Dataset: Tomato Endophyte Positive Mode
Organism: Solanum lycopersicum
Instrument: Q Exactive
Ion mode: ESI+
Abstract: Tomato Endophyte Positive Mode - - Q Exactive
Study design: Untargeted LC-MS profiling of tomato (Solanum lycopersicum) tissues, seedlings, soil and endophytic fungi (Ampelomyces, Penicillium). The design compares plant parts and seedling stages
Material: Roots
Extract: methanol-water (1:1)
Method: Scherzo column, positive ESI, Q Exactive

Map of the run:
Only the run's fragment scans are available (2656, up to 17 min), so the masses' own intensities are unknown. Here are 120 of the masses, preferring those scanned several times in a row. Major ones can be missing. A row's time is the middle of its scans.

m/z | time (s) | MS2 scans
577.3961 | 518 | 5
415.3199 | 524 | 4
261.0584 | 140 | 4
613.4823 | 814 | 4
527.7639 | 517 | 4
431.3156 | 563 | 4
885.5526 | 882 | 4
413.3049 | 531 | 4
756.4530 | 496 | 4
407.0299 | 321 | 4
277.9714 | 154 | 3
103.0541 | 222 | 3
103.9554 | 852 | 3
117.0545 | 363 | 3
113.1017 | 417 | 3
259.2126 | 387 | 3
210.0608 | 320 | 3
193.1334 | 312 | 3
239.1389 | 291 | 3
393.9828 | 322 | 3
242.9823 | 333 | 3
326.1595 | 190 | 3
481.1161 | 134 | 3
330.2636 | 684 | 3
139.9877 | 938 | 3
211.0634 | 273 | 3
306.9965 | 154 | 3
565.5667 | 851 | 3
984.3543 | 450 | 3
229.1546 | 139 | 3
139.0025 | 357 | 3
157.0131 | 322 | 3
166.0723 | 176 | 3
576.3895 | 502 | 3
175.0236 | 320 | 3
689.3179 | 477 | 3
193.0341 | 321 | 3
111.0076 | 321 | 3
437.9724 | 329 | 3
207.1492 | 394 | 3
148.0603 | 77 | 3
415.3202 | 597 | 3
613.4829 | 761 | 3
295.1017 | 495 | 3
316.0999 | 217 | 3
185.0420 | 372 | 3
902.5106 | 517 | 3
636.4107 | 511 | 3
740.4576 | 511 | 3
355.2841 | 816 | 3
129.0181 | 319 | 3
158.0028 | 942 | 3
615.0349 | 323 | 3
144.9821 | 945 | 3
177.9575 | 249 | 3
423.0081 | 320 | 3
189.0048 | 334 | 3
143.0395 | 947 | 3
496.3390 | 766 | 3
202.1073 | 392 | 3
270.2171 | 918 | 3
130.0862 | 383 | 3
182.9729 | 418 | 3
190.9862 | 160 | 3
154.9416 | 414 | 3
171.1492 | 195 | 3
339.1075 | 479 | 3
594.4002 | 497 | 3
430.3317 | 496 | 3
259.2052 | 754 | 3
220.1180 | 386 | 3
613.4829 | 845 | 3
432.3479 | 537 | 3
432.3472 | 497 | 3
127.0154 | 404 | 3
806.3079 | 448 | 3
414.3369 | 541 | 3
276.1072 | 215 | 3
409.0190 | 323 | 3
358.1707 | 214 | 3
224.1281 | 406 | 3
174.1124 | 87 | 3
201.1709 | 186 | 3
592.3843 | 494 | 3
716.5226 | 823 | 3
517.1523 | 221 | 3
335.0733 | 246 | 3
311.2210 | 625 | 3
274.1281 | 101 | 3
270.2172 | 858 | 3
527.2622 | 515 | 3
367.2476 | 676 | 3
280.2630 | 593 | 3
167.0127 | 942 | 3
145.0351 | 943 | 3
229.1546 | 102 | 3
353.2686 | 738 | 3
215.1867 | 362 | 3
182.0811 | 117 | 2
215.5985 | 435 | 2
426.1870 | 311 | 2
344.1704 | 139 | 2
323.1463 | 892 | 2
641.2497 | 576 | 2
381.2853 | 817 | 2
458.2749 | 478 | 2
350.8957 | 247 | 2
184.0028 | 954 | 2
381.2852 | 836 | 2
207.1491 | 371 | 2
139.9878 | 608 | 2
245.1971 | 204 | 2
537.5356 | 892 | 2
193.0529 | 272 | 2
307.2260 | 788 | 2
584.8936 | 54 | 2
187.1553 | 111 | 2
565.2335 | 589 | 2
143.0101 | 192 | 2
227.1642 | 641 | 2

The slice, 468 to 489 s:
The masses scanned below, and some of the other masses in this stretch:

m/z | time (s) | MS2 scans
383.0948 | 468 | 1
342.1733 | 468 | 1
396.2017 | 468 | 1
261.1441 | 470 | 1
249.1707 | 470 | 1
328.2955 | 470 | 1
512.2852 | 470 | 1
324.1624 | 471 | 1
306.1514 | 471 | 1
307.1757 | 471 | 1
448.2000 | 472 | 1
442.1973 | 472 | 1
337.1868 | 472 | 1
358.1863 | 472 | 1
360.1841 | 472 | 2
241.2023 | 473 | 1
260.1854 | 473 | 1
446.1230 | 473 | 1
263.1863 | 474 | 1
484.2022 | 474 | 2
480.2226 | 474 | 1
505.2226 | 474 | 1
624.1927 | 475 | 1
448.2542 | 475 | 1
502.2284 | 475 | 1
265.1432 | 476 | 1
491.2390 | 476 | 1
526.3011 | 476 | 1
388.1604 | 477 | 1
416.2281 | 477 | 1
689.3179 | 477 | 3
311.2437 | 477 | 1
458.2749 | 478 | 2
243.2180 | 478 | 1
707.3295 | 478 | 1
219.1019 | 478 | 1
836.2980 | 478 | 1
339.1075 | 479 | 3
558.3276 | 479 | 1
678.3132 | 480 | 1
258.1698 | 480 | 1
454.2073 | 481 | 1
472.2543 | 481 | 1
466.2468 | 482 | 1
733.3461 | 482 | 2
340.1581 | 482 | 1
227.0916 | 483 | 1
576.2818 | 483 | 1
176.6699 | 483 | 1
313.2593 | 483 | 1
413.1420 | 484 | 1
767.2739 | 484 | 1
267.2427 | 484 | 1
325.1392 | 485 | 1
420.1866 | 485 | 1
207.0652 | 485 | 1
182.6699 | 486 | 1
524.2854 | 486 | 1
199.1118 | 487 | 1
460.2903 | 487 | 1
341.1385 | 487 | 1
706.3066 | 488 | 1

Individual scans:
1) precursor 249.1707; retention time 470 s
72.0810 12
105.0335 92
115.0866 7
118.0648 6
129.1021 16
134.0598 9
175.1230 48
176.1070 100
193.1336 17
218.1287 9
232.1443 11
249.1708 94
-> Ion C13H21N4O+, likely [M+H]+ of C13H20N4O; structure open. Class: Benzene and substituted derivatives.
Peak formulas, by exact mass:
- 72.0810 = C4H10N+
- 105.0335 = C7H5O+
- 115.0866 = C5H11N2O+
- 118.0648 = C8H8N+
- 129.1021 = C6H13N2O+
- 134.0598 = C8H8NO+
- 175.1230 = C11H15N2+ (C2H6N2O lost)
- 176.1070 = C11H14NO+ (C2H7N3 lost)
- 193.1336 = C11H17N2O+ (C2H4N2 lost)
- 218.1287 = C12H16N3O+ (CH5N lost)
- 232.1443 = C13H18N3O+ (NH3 lost)
- 249.1708 = C13H21N4O+ (precursor)

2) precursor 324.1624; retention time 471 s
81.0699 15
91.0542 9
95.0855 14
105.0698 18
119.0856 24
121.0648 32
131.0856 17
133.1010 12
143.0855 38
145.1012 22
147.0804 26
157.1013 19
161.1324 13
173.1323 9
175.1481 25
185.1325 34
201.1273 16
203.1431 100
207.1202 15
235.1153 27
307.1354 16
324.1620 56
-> Ion formula probably C17H26NO3S+.
Peak formulas, by exact mass:
- 81.0699 = C6H9+
- 91.0542 = C7H7+
- 95.0855 = C7H11+
- 105.0698 = C8H9+
- 119.0856 = C9H11+
- 121.0648 = C8H9O+
- 131.0856 = C10H11+
- 133.1010 = C10H13+
- 143.0855 = C11H11+
- 145.1012 = C11H13+
- 147.0804 = C10H11O+
- 157.1013 = C12H13+
- 161.1324 = C12H17+
- 173.1323 = C13H17+
- 175.1481 = C13H19+
- 185.1325 = C14H17+
- 201.1273 = C14H17O+
- 203.1431 = C14H19O+
- 207.1202 = C13H19S+
- 235.1153 = C14H19OS+ (C3H7NO2 lost)
- 307.1354 = C17H23O3S+ (NH3 lost)
- 324.1620 = C17H26NO3S+ (precursor)

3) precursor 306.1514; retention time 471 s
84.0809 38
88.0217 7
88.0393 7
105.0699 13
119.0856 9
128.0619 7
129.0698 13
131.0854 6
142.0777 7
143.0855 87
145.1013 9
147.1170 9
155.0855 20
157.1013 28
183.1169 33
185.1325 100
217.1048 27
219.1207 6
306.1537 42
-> Ion formula probably C17H24NO2S+. This ion alone may not settle the call.
Peak formulas, by exact mass:
- 84.0809 = C5H10N+
- 88.0217 = C3H6NS+
- 88.0393 = C3H6NO2+
- 105.0699 = C8H9+
- 119.0856 = C9H11+
- 129.0698 = C10H9+
- 131.0854 = C10H11+
- 143.0855 = C11H11+
- 145.1013 = C11H13+
- 147.1170 = C11H15+
- 155.0855 = C12H11+
- 157.1013 = C12H13+
- 183.1169 = C14H15+
- 185.1325 = C14H17+
- 217.1048 = C14H17S+ (C3H7NO2 lost)
- 219.1207 = C14H19S+ (C3H5NO2 lost)
- 306.1537 = C17H24NO2S+ (precursor)

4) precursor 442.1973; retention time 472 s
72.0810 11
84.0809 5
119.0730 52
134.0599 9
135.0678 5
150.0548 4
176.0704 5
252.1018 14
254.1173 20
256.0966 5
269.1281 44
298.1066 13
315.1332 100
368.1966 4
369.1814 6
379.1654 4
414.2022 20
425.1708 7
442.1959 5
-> Ion C23H28N3O6+, likely [M+H]+ of C23H27N3O6; structure open. Class: Carboxylic acids and derivatives.
Peak formulas, by exact mass:
- 72.0810 = C4H10N+
- 84.0809 = C5H10N+
- 119.0730 = C8H9N+•
- 134.0599 = C8H8NO+
- 150.0548 = C8H8NO2+
- 176.0704 = C10H10NO2+
- 252.1018 = C16H14NO2+
- 254.1173 = C16H16NO2+
- 256.0966 = C15H14NO3+
- 269.1281 = C16H17N2O2+
- 298.1066 = C17H16NO4+
- 315.1332 = C17H19N2O4+
- 368.1966 = C21H26N3O3+ (C2H2O3 lost)
- 369.1814 = C21H25N2O4+ (C2H3NO2 lost)
- 379.1654 = C22H23N2O4+ (CH5NO2 lost)
- 414.2022 = C22H28N3O5+ (CO lost)
- 425.1708 = C23H25N2O6+ (NH3 lost)
- 442.1959 = C23H28N3O6+ (precursor)
Ranked candidates for C23H27N3O6 [M+H]+:
- 17% CC(C)C1NC(=O)C(N)Cc2ccc(O)c(c2)Oc2ccc(cc2)CC(C(=O)O)NC1=O (in silico)
- 83% something else

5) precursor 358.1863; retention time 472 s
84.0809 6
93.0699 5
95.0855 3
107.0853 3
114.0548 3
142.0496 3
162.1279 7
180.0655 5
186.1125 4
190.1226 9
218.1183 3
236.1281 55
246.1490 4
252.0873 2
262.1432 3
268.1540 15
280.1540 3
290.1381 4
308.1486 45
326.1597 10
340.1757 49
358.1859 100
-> Ion formula probably C17H28NO7+.
Peak formulas, by exact mass:
- 84.0809 = C5H10N+
- 93.0699 = C7H9+
- 95.0855 = C7H11+
- 107.0853 = C8H11+
- 114.0548 = C5H8NO2+
- 142.0496 = C6H8NO3+
- 162.1279 = C11H16N+
- 180.0655 = C9H10NO3+
- 186.1125 = C9H16NO3+
- 190.1226 = C12H16NO+
- 236.1281 = C13H18NO3+
- 246.1490 = C15H20NO2+
- 262.1432 = C15H20NO3+
- 268.1540 = C14H22NO4+ (C3H6O3 lost)
- 280.1540 = C15H22NO4+ (C2H6O3 lost)
- 290.1381 = C16H20NO4+
- 308.1486 = C16H22NO5+
- 326.1597 = C16H24NO6+ (CH4O lost)
- 340.1757 = C17H26NO6+ (H2O lost)
- 358.1859 = C17H28NO7+ (precursor)

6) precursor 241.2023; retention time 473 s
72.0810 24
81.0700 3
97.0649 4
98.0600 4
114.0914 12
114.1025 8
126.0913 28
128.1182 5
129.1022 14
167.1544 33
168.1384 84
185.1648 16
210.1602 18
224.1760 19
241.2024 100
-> Ion C12H25N4O+, likely [M+H]+ of C12H24N4O; structure open.
Peak formulas, by exact mass:
- 72.0810 = C4H10N+
- 81.0700 = C6H9+
- 97.0649 = C6H9O+
- 98.0600 = C5H8NO+
- 114.0914 = C6H12NO+
- 114.1025 = C5H12N3+
- 126.0913 = C7H12NO+
- 128.1182 = C6H14N3+
- 129.1022 = C6H13N2O+
- 167.1544 = C10H19N2+ (C2H6N2O lost)
- 168.1384 = C10H18NO+ (C2H7N3 lost)
- 185.1648 = C10H21N2O+ (C2H4N2 lost)
- 210.1602 = C11H20N3O+ (CH5N lost)
- 224.1760 = C12H22N3O+ (NH3 lost)
- 241.2024 = C12H25N4O+ (precursor)

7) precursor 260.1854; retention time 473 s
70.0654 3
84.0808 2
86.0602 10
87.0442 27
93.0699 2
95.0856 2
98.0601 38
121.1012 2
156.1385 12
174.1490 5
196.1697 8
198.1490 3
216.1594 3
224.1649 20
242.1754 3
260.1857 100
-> Composition C13H26NO4+; not identified further. Class: Carboxylic acids and derivatives.
Peak formulas, by exact mass:
- 70.0654 = C4H8N+
- 84.0808 = C5H10N+
- 86.0602 = C4H8NO+
- 87.0442 = C4H7O2+
- 93.0699 = C7H9+
- 95.0856 = C7H11+
- 98.0601 = C5H8NO+
- 121.1012 = C9H13+
- 156.1385 = C9H18NO+
- 174.1490 = C9H20NO2+ (C4H6O2 lost)
- 196.1697 = C12H22NO+ (CH2O2 + H2O lost)
- 198.1490 = C11H20NO2+ (C2H6O2 lost)
- 216.1594 = C11H22NO3+ (C2H4O lost)
- 224.1649 = C13H22NO2+ (2 H2O lost)
- 242.1754 = C13H24NO3+ (H2O lost)
- 260.1857 = C13H26NO4+ (precursor)

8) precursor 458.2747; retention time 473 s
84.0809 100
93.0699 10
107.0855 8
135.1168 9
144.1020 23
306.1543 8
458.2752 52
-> Ion formula probably C23H40NO8+.
Peak formulas, by exact mass:
- 84.0809 = C5H10N+
- 93.0699 = C7H9+
- 107.0855 = C8H11+
- 135.1168 = C10H15+
- 144.1020 = C7H14NO2+
- 306.1543 = C13H24NO7+
- 458.2752 = C23H40NO8+ (precursor)

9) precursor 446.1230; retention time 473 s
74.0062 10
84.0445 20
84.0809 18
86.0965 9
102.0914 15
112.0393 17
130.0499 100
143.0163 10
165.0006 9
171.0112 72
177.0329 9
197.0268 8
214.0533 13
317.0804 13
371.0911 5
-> Ion C17H24N3O9S+, likely [M+H]+ of C17H23N3O9S; structure open. Class: Carboxylic acids and derivatives.
Peak formulas, by exact mass:
- 74.0062 = C2H4NS+
- 84.0445 = C4H6NO+
- 84.0809 = C5H10N+
- 86.0965 = C5H12N+
- 102.0914 = C5H12NO+
- 112.0393 = C5H6NO2+
- 130.0499 = C5H8NO3+
- 143.0163 = C6H7O2S+
- 165.0006 = C8H5O2S+
- 171.0112 = C7H7O3S+
- 197.0268 = C9H9O3S+
- 214.0533 = C9H12NO3S+
- 317.0804 = C12H17N2O6S+
- 371.0911 = C15H19N2O7S+ (C2H5NO2 lost)

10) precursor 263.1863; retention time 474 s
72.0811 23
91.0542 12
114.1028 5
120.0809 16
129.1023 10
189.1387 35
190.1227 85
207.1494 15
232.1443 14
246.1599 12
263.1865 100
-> Ion C14H23N4O+, likely [M+H]+ of C14H22N4O; structure open. Class: Benzene and substituted derivatives.
Peak formulas, by exact mass:
- 72.0811 = C4H10N+
- 91.0542 = C7H7+
- 114.1028 = C5H12N3+
- 120.0809 = C8H10N+
- 129.1023 = C6H13N2O+
- 189.1387 = C12H17N2+ (C2H6N2O lost)
- 190.1227 = C12H16NO+ (C2H7N3 lost)
- 207.1494 = C12H19N2O+ (C2H4N2 lost)
- 232.1443 = C13H18N3O+ (CH5N lost)
- 246.1599 = C14H20N3O+ (NH3 lost)
- 263.1865 = C14H23N4O+ (precursor)

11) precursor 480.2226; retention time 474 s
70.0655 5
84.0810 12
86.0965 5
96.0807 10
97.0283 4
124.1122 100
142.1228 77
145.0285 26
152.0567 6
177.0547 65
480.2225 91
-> Ion C24H34NO9+, likely [M+H]+ of C24H33NO9; structure open.
Peak formulas, by exact mass:
- 70.0655 = C4H8N+
- 84.0810 = C5H10N+
- 86.0965 = C5H12N+
- 96.0807 = C6H10N+
- 97.0283 = C5H5O2+
- 124.1122 = C8H14N+
- 142.1228 = C8H16NO+
- 145.0285 = C9H5O2+
- 177.0547 = C10H9O3+
- 480.2225 = C24H34NO9+ (precursor)

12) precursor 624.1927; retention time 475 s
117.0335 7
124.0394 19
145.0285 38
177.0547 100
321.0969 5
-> Composition C28H34NO15+; not identified further.
Peak formulas, by exact mass:
- 117.0335 = C8H5O+
- 124.0394 = C6H6NO2+
- 145.0285 = C9H5O2+
- 177.0547 = C10H9O3+
- 321.0969 = C16H17O7+

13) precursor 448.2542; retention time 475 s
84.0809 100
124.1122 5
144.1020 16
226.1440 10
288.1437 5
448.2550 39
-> Ion formula probably C21H38NO9+. This ion alone may not settle the call.
Peak formulas, by exact mass:
- 84.0809 = C5H10N+
- 124.1122 = C8H14N+
- 144.1020 = C7H14NO2+
- 226.1440 = C12H20NO3+
- 288.1437 = C13H22NO6+
- 448.2550 = C21H38NO9+ (precursor)

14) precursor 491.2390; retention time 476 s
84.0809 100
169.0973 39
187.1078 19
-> Tentative formulas, best first: C25H35N2O8+ 0.52; C26H39N2O3S2+ 0.11. Assuming C25H35N2O8+: peaks explained: 187.1078 C8H15N2O3+, 169.0973 C8H13N2O2+, 84.0809 C5H10N+. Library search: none.

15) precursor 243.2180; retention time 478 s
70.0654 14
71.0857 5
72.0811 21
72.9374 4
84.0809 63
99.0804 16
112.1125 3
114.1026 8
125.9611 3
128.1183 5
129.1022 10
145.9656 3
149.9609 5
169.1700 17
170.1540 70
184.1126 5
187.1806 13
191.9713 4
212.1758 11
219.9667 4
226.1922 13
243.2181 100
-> Ion C12H27N4O+, likely [M+H]+ of C12H26N4O; structure open.
Peak formulas, by exact mass:
- 70.0654 = C4H8N+
- 71.0857 = C5H11+
- 72.0811 = C4H10N+
- 84.0809 = C5H10N+
- 99.0804 = C6H11O+
- 112.1125 = C7H14N+
- 114.1026 = C5H12N3+
- 128.1183 = C6H14N3+
- 129.1022 = C6H13N2O+
- 169.1700 = C10H21N2+ (C2H6N2O lost)
- 170.1540 = C10H20NO+ (C2H7N3 lost)
- 187.1806 = C10H23N2O+ (C2H4N2 lost)
- 212.1758 = C11H22N3O+ (CH5N lost)
- 226.1922 = C12H24N3O+ (NH3 lost)
- 243.2181 = C12H27N4O+ (precursor)

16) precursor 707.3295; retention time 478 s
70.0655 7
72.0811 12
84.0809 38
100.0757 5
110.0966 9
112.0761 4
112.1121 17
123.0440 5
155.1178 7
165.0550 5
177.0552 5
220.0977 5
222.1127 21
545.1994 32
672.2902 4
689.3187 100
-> Losses from the precursor: H2O to 689.3187. Small ions: 112.1121 C7H14N+, 110.0966 C7H12N+, 84.0809 C5H10N+, 72.0811 C4H10N+, 70.0655 C4H8N+. Possible markers: 84.0809 (lysine or pipecolate immonium). Tentative formulas, best first: C37H47N4O10+ 0.10; C40H48N2NaO8+ 0.09. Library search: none.

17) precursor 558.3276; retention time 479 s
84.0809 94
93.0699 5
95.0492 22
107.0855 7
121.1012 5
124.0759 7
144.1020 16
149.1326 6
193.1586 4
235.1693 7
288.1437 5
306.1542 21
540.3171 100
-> Ion formula probably C28H48NO10+.
Peak formulas, by exact mass:
- 84.0809 = C5H10N+
- 93.0699 = C7H9+
- 95.0492 = C6H7O+
- 107.0855 = C8H11+
- 121.1012 = C9H13+
- 124.0759 = C7H10NO+
- 144.1020 = C7H14NO2+
- 149.1326 = C11H17+
- 193.1586 = C13H21O+
- 235.1693 = C15H23O2+
- 288.1437 = C13H22NO6+
- 306.1542 = C13H24NO7+
- 540.3171 = C28H46NO9+ (H2O lost)

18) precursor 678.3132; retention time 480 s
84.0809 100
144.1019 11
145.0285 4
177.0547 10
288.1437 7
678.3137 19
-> Small ions: 144.1019 C7H14NO2+, 84.0809 C5H10N+. Possible markers: 84.0809 (lysine or pipecolate immonium). Tentative formulas, best first: C34H48NO13+ 0.30. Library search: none.

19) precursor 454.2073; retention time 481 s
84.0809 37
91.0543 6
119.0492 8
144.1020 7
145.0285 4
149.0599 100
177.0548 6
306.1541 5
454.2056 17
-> Tentative formulas, best first: C22H32NO9+ 0.86. Assuming C22H32NO9+: assigned product ions: 306.1541 C13H24NO7+, 177.0548 C10H9O3+, 149.0599 C9H9O2+, 145.0285 C9H5O2+, 119.0492 C8H7O+, 91.0543 C7H7+. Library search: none.

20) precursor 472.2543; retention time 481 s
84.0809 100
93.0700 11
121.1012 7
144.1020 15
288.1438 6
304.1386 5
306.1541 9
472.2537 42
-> Tentative formulas, best first: C23H38NO9+ 0.84. Assuming C23H38NO9+: assigned product ions: 306.1541 C13H24NO7+, 304.1386 C13H22NO7+, 288.1438 C13H22NO6+, 121.1012 C9H13+, 93.0700 C7H9+. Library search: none.

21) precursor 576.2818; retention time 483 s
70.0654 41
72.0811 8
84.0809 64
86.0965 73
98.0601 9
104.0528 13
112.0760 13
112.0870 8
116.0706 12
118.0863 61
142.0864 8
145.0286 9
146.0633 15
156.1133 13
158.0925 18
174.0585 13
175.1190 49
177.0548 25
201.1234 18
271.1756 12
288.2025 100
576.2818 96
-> Small ions: 158.0925 C6H12N3O2+, 142.0864 C7H12NO2+, 118.0863 C5H12NO2+, 116.0706 C5H10NO2+, 112.0870 C5H10N3+, 112.0760 C6H10NO+, 98.0601 C5H8NO+, 86.0965 C5H12N+, 84.0809 C5H10N+, 72.0811 C4H10N+, 70.0654 C4H8N+. Possible markers: 86.0965 (leucine or isoleucine immonium), 84.0809 (lysine or pipecolate immonium), 70.0654 (proline immonium). Formula: undetermined. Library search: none.

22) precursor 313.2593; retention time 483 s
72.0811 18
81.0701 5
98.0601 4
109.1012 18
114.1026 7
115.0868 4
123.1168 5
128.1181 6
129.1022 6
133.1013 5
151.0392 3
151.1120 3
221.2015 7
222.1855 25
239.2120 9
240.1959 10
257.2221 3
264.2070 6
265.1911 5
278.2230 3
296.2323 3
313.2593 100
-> Formula only (level 4): C16H32N4O2, [M+H]+.
Peak formulas, by exact mass:
- 72.0811 = C4H10N+
- 81.0701 = C6H9+
- 98.0601 = C5H8NO+
- 109.1012 = C8H13+
- 114.1026 = C5H12N3+
- 115.0868 = C5H11N2O+
- 123.1168 = C9H15+
- 128.1181 = C6H14N3+
- 129.1022 = C6H13N2O+
- 133.1013 = C10H13+
- 151.1120 = C10H15O+
- 221.2015 = C14H25N2+ (C2H8N2O2 lost)
- 222.1855 = C14H24NO+ (C2H9N3O lost)
- 239.2120 = C14H27N2O+ (C2H6N2O lost)
- 240.1959 = C14H26NO2+ (C2H7N3 lost)
- 257.2221 = C14H29N2O2+ (C2H4N2 lost)
- 264.2070 = C15H26N3O+
- 278.2230 = C16H28N3O+ (H2O + NH3 lost)
- 296.2323 = C16H30N3O2+ (NH3 lost)
- 313.2593 = C16H33N4O2+ (precursor)

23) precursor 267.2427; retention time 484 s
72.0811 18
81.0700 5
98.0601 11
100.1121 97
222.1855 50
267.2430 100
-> The ion is best explained as C16H31N2O+.
Peak formulas, by exact mass:
- 72.0811 = C4H10N+
- 81.0700 = C6H9+
- 98.0601 = C5H8NO+
- 100.1121 = C6H14N+
- 222.1855 = C14H24NO+ (C2H7N lost)
- 267.2430 = C16H31N2O+ (precursor)

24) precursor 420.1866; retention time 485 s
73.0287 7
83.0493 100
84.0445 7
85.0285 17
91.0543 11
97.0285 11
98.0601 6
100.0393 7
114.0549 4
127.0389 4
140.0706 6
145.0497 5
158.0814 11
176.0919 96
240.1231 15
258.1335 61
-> Composition C18H30NO10+; not identified further.
Peak formulas, by exact mass:
- 73.0287 = C3H5O2+
- 83.0493 = C5H7O+
- 84.0445 = C4H6NO+
- 85.0285 = C4H5O2+
- 91.0543 = C7H7+
- 97.0285 = C5H5O2+
- 98.0601 = C5H8NO+
- 100.0393 = C4H6NO2+
- 114.0549 = C5H8NO2+
- 127.0389 = C6H7O3+
- 140.0706 = C7H10NO2+
- 145.0497 = C6H9O4+
- 158.0814 = C7H12NO3+
- 176.0919 = C7H14NO4+
- 240.1231 = C12H18NO4+
- 258.1335 = C12H20NO5+

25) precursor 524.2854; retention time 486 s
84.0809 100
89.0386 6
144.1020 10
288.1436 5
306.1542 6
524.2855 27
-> Tentative formulas, best first: C27H42NO9+ 0.89. Top candidate: [M+H]+ of C27H41NO9. Assuming C27H42NO9+: assigned product ions: 306.1542 C13H24NO7+, 288.1436 C13H22NO6+, 144.1020 C7H14NO2+, 89.0386 C7H5+, 84.0809 C5H10N+. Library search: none.

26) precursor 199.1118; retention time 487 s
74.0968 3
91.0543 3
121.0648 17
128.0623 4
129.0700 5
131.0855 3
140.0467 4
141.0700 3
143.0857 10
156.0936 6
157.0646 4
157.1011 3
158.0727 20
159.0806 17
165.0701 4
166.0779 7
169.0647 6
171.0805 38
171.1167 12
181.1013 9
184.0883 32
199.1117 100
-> Composition C14H15O+; not identified further.
Peak formulas, by exact mass:
- 91.0543 = C7H7+
- 121.0648 = C8H9O+ (C6H6 lost)
- 128.0623 = C10H8+•
- 129.0700 = C10H9+ (C4H6O lost)
- 131.0855 = C10H11+ (C4H4O lost)
- 141.0700 = C11H9+ (C3H6O lost)
- 143.0857 = C11H11+ (C3H4O lost)
- 156.0936 = C12H12+•
- 157.0646 = C11H9O+ (C3H6 lost)
- 157.1011 = C12H13+ (C2H2O lost)
- 158.0727 = C11H10O+•
- 159.0806 = C11H11O+ (C3H4 lost)
- 165.0701 = C13H9+
- 166.0779 = C13H10+•
- 169.0647 = C12H9O+ (C2H6 lost)
- 171.0805 = C12H11O+ (C2H4 lost)
- 171.1167 = C13H15+ (CO lost)
- 181.1013 = C14H13+ (H2O lost)
- 184.0883 = C13H12O+•
- 199.1117 = C14H15O+ (precursor)

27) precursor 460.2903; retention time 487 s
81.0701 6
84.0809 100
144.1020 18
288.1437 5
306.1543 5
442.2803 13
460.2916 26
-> Ion C23H42NO8+; neutral C23H41NO8, RDBE 4; structure open.
Peak formulas, by exact mass:
- 81.0701 = C6H9+
- 84.0809 = C5H10N+
- 144.1020 = C7H14NO2+
- 288.1437 = C13H22NO6+
- 306.1543 = C13H24NO7+
- 442.2803 = C23H40NO7+ (H2O lost)
- 460.2916 = C23H42NO8+ (precursor)

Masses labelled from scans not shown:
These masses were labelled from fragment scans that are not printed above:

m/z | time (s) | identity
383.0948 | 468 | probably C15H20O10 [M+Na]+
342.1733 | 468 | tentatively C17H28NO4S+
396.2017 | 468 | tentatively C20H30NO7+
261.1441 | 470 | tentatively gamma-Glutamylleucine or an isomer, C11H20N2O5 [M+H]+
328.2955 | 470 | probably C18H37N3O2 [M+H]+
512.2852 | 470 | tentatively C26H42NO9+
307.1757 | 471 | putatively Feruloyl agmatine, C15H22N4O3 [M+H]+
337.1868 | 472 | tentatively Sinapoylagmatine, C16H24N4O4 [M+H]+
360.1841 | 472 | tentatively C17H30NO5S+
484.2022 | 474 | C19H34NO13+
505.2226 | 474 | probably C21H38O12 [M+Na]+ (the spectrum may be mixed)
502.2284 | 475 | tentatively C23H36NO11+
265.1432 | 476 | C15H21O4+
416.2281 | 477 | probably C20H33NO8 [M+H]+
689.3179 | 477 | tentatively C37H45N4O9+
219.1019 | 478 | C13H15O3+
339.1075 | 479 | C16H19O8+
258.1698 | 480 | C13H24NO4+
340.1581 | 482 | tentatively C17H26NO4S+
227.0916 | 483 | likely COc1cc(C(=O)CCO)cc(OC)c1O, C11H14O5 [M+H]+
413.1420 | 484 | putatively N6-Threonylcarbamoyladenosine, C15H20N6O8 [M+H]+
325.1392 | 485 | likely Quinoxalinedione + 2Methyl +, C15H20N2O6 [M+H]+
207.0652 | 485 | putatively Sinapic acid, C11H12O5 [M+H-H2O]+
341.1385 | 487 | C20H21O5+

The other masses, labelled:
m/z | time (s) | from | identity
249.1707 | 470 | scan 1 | probably C13H20N4O [M+H]+
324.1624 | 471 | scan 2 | tentatively C17H26NO3S+
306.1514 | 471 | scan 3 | tentatively C17H24NO2S+
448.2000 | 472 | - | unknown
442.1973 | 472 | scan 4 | probably C23H27N3O6 [M+H]+
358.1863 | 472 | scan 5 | tentatively C17H28NO7+
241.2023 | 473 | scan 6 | probably C12H24N4O [M+H]+
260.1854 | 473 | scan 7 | C13H26NO4+
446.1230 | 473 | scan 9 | probably C17H23N3O9S [M+H]+
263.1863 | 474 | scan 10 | probably C14H22N4O [M+H]+
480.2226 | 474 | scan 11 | probably C24H33NO9 [M+H]+
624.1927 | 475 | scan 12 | C28H34NO15+
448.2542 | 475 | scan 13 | tentatively C21H38NO9+
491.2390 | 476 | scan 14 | unknown
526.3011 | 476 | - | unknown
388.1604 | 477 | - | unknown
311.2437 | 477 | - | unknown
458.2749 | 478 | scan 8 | tentatively C23H40NO8+
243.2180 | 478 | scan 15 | probably C12H26N4O [M+H]+
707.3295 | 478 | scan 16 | unknown
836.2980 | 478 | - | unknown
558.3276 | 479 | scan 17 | tentatively C28H48NO10+
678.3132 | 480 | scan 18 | unknown
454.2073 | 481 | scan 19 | unknown
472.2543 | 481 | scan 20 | unknown
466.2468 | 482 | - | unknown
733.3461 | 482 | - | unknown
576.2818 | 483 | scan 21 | unknown
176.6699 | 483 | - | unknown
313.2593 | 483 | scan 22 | probably C16H32N4O2 [M+H]+
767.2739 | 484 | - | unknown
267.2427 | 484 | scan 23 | C16H31N2O+
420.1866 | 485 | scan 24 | C18H30NO10+
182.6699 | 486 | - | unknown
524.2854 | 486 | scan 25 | unknown
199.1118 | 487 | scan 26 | C14H15O+
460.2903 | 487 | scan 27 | C23H42NO8+
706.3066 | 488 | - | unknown